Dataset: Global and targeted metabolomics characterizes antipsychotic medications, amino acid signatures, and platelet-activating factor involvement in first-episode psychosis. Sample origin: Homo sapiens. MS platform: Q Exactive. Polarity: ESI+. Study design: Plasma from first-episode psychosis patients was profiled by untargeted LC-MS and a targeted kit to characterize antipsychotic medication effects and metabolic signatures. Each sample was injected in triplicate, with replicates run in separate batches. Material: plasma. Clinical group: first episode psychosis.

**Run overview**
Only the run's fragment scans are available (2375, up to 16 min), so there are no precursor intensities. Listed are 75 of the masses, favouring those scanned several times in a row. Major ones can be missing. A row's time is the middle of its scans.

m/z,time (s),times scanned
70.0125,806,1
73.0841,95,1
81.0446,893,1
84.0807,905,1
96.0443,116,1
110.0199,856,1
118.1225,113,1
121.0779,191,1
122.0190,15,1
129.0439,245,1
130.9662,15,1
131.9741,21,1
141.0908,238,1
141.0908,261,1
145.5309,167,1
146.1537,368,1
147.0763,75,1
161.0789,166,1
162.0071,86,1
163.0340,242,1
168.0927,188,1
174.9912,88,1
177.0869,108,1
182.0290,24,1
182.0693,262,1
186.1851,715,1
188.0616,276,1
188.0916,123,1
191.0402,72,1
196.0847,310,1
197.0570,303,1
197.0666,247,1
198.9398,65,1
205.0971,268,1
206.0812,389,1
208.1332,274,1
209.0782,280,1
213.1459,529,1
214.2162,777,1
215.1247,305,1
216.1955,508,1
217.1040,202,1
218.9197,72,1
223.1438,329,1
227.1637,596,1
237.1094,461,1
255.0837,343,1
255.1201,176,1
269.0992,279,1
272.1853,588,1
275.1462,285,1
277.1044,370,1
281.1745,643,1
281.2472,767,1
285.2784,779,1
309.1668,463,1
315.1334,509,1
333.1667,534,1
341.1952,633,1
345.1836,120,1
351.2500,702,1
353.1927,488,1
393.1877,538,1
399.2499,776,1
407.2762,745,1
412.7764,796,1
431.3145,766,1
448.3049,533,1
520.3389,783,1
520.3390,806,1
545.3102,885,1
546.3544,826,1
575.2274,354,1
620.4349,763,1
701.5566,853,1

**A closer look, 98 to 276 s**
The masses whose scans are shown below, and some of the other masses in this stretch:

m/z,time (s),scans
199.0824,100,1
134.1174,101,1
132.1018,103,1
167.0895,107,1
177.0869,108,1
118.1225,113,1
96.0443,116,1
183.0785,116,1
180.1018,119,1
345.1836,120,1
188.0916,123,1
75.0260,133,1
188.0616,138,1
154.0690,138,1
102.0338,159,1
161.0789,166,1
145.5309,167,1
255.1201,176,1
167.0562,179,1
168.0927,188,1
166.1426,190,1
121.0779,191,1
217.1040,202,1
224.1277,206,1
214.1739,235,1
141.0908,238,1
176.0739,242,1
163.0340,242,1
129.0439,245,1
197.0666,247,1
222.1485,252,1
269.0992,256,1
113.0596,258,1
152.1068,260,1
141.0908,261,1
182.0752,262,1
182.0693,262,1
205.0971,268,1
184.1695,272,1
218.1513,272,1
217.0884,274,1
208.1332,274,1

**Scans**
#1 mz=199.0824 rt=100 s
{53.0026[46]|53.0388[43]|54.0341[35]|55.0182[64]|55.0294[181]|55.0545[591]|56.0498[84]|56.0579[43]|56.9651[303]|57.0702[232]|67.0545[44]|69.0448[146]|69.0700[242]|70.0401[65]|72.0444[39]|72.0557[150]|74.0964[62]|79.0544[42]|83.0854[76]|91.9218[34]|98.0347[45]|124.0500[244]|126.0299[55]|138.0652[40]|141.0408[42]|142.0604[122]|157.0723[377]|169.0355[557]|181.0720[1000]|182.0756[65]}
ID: Likely formula C7H10N4O3 ([M+H]+, ion C7H11N4O3+).
Peak assignments: 53.0026 C3HO+; 53.0388 C4H5+; 55.0182 C3H3O+; 55.0294 C2H3N2+; 55.0545 C4H7+; 56.0498 C3H6N+; 57.0702 C4H9+; 67.0545 C5H7+; 69.0448 C3H5N2+; 69.0700 C5H9+; 98.0347 C3H4N3O+; 124.0500 C5H6N3O+; 126.0299 C4H4N3O2+; 141.0408 C4H5N4O2+; 142.0604 C5H8N3O2+; 157.0723 C5H9N4O2+; 169.0355 C5H5N4O3+; 181.0720 C7H9N4O2+
Structure candidates for C7H10N4O3 [M+H]+, most likely first: 0.22 5-Acetylamino-6-amino-3-methyluracil, CC(=O)Nc1c(N)[nH]c(=O)n(C)c1=O; 0.05 6-amino-5[N-methylformylamino]-1-methyluracil, CC(=O)Nc1c(O)nc(=O)n(C)c1N; 0.73 not listed

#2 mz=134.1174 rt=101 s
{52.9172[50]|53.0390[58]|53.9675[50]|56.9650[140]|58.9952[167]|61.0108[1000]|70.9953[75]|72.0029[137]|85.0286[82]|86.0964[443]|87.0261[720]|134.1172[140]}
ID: Best ion formula, uncertain: C6H16NO2+. Much of the strong signal is not assigned to this ion.

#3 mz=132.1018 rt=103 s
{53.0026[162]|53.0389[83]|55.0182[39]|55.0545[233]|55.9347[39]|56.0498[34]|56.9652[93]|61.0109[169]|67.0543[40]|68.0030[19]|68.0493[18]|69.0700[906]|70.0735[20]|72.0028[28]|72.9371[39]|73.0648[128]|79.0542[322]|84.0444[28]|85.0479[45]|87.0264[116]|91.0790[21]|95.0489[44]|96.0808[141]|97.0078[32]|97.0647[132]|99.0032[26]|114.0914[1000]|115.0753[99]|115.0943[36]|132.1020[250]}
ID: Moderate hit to Aminocaproic acid, NCCCCCC(=O)O; C6H13NO2 as [M+H]+. The formula is firmer than the structure.
Peak assignments: 55.0182 C3H3O+; 55.0545 C4H7+; 67.0543 C5H7+; 68.0493 C4H6N+; 69.0700 C5H9+; 73.0648 C4H9O+; 79.0542 C6H7+; 96.0808 C6H10N+; 97.0647 C6H9O+; 114.0914 C6H12NO+; 115.0753 C6H11O2+; 132.1020 C6H14NO2+ (precursor)

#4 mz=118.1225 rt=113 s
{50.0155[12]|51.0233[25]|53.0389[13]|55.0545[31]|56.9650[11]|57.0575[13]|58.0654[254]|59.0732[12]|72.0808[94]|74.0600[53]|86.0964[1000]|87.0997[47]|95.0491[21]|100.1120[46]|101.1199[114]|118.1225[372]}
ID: The ion is C6H16NO+.
Peak assignments: 58.0654 C3H8N+; 72.0808 C4H10N+; 74.0600 C3H8NO+; 86.0964 C5H12N+; 100.1120 C6H14N+; 118.1225 C6H16NO+ (precursor)

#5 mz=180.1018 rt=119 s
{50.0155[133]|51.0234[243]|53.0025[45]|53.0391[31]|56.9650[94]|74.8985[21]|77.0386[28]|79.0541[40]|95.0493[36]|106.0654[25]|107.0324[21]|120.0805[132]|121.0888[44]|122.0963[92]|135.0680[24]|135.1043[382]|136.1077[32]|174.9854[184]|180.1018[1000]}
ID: The ion is C10H14NO2+.
Peak assignments: 50.0155 C4H2+•; 51.0234 C4H3+; 53.0025 C3HO+; 53.0391 C4H5+; 77.0386 C6H5+; 79.0541 C6H7+; 95.0493 C6H7O+; 106.0654 C7H8N+; 120.0805 C8H10N+; 121.0888 C8H11N+•; 122.0963 C8H12N+; 135.1043 C9H13N+•; 180.1018 C10H14NO2+ (precursor)
Structure candidates for C10H14NO2 [M]+, most likely first: 0.39 2-(2,4,6-trimethylpyridin-1-ium-1-yl)acetic acid, Cc1cc(C)[n+](CC(=O)O)c(C)c1; 0.61 not listed

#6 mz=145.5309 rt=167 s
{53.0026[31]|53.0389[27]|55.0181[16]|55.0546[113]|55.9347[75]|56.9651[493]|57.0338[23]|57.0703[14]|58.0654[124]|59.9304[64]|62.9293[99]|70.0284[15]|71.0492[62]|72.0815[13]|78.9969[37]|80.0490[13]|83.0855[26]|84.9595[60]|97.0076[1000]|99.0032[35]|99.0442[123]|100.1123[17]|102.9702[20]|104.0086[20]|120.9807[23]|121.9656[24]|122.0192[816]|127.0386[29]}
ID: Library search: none. No confident formula.

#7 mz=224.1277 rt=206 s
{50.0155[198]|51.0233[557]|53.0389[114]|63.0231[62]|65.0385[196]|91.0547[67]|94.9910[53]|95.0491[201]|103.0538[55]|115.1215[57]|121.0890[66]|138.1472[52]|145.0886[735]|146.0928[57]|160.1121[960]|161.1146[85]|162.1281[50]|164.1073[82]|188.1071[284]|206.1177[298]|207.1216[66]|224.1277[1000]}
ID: The ion is C12H18NO3+.
Peak assignments: 50.0155 C4H2+•; 51.0233 C4H3+; 53.0389 C4H5+; 63.0231 C5H3+; 65.0385 C5H5+; 91.0547 C7H7+; 95.0491 C6H7O+; 103.0538 C8H7+; 145.0886 C10H11N+•; 160.1121 C11H14N+; 162.1281 C11H16N+; 164.1073 C10H14NO+; 188.1071 C12H14NO+; 206.1177 C12H16NO2+; 224.1277 C12H18NO3+ (precursor)

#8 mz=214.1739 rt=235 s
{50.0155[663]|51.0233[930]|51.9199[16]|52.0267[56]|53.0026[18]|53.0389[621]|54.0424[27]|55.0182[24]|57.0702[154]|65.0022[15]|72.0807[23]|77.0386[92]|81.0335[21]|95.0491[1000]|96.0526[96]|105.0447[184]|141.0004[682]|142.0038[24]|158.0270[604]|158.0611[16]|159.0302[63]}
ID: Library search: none. No confident formula.

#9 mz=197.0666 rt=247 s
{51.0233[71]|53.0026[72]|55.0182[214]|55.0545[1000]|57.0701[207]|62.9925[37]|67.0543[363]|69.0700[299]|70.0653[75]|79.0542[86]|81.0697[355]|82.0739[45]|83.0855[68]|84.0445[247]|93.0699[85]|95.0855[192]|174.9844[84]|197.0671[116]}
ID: Best ion formula, uncertain: C7H9N4O3+.
Peak assignments: 51.0233 C4H3+; 53.0026 C3HO+; 55.0182 C3H3O+; 55.0545 C4H7+; 57.0701 C4H9+; 67.0543 C5H7+; 69.0700 C5H9+; 70.0653 C4H8N+; 84.0445 C4H6NO+; 197.0671 C7H9N4O3+ (precursor)

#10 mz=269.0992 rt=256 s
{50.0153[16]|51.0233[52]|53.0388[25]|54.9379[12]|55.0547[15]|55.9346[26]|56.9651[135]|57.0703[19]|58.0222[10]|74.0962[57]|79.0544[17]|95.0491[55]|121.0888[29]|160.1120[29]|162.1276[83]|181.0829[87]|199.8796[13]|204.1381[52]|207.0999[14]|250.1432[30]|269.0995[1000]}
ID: Best ion formula, uncertain: C11H18NaO6+. This spectrum alone may not be enough to confirm it.

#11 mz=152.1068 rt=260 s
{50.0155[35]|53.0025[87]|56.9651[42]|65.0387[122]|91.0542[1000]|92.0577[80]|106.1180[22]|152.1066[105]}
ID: The ion is C9H14NO+. Likely class: Benzene and substituted derivatives.
Peak assignments: 53.0025 C3HO+; 65.0387 C5H5+; 91.0542 C7H7+; 152.1066 C9H14NO+ (precursor)

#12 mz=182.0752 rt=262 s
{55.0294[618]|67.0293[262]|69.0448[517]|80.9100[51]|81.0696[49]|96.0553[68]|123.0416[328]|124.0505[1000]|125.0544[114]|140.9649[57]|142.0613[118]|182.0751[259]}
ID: Likely formula C7H8N4O2 ([M+H]+, ion C7H9N4O2+). Likely class: Imidazopyrimidines. What was isolated is the M+1 isotope of that ion.

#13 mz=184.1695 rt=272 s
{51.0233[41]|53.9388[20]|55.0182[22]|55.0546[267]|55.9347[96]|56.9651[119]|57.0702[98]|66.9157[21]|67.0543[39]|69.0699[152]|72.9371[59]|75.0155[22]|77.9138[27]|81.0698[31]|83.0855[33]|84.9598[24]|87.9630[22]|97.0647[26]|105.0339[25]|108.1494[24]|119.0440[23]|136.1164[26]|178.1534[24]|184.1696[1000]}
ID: The ion is C11H22NO+.
Peak assignments: 51.0233 C4H3+; 55.0182 C3H3O+; 55.0546 C4H7+; 57.0702 C4H9+; 67.0543 C5H7+; 69.0699 C5H9+; 81.0698 C6H9+; 83.0855 C6H11+; 97.0647 C6H9O+; 184.1696 C11H22NO+ (precursor)

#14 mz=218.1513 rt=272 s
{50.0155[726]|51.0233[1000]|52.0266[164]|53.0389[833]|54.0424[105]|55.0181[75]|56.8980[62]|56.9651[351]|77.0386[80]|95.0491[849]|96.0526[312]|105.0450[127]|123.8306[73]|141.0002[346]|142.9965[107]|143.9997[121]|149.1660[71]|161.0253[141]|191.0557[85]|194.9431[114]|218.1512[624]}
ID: The ion is C12H21NNaO+. Another ion of the same compound would help confirm this.
Peak assignments: 50.0155 C4H2+•; 51.0233 C4H3+; 53.0389 C4H5+; 55.0181 C3H3O+; 77.0386 C6H5+; 95.0491 C6H7O+; 218.1512 C12H21NNaO+ (precursor)

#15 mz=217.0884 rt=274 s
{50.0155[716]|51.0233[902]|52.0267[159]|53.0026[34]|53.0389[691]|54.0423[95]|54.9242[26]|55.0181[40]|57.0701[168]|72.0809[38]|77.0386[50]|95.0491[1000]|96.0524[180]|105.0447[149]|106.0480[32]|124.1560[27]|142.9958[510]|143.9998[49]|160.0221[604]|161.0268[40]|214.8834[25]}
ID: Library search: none. Ranked ion formulas (unconfirmed): C10H17O3S+ 0.18. Small ions: 95.0491 C6H7O+, 57.0701 C4H9+, 53.0389 C4H5+, 51.0233 C4H3+.

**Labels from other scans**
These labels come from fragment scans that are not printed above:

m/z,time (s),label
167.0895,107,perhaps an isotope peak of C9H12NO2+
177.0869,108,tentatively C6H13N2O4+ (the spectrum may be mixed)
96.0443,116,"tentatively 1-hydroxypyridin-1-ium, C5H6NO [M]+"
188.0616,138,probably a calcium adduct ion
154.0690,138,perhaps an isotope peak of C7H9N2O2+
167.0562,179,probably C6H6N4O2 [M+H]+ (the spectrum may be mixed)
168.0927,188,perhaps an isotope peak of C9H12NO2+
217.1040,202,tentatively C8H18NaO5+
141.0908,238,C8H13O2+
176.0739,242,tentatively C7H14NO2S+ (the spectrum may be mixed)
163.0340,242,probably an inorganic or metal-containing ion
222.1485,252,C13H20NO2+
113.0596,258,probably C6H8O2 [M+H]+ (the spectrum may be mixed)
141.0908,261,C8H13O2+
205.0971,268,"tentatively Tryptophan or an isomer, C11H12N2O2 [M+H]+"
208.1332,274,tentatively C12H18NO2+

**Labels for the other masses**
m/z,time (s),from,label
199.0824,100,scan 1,probably C7H10N4O3 [M+H]+
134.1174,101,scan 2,tentatively C6H16NO2+ (the spectrum may be mixed)
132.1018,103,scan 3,"tentatively Aminocaproic acid or an isomer, C6H13NO2 [M+H]+"
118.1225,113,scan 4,C6H16NO+
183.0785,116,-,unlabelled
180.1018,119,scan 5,C10H14NO2+
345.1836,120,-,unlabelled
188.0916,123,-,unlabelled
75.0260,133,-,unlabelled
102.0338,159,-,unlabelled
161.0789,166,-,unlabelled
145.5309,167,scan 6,unlabelled
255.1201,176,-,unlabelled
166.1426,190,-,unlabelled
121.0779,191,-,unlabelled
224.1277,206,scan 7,C12H18NO3+
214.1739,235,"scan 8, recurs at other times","unlabelled (perhaps background, or a peak's tail)"
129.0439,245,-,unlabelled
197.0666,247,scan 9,tentatively C7H9N4O3+
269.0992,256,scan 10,tentatively C11H18NaO6+
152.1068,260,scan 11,C9H14NO+
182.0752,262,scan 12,perhaps an isotope peak of C7H9N4O2+
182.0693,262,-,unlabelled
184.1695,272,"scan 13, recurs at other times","C11H22NO+ (perhaps background, or a peak's tail)"
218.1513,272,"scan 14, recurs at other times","probably C12H21NNaO+ (perhaps background, or a peak's tail)"
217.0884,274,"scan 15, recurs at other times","unlabelled (perhaps background, or a peak's tail)"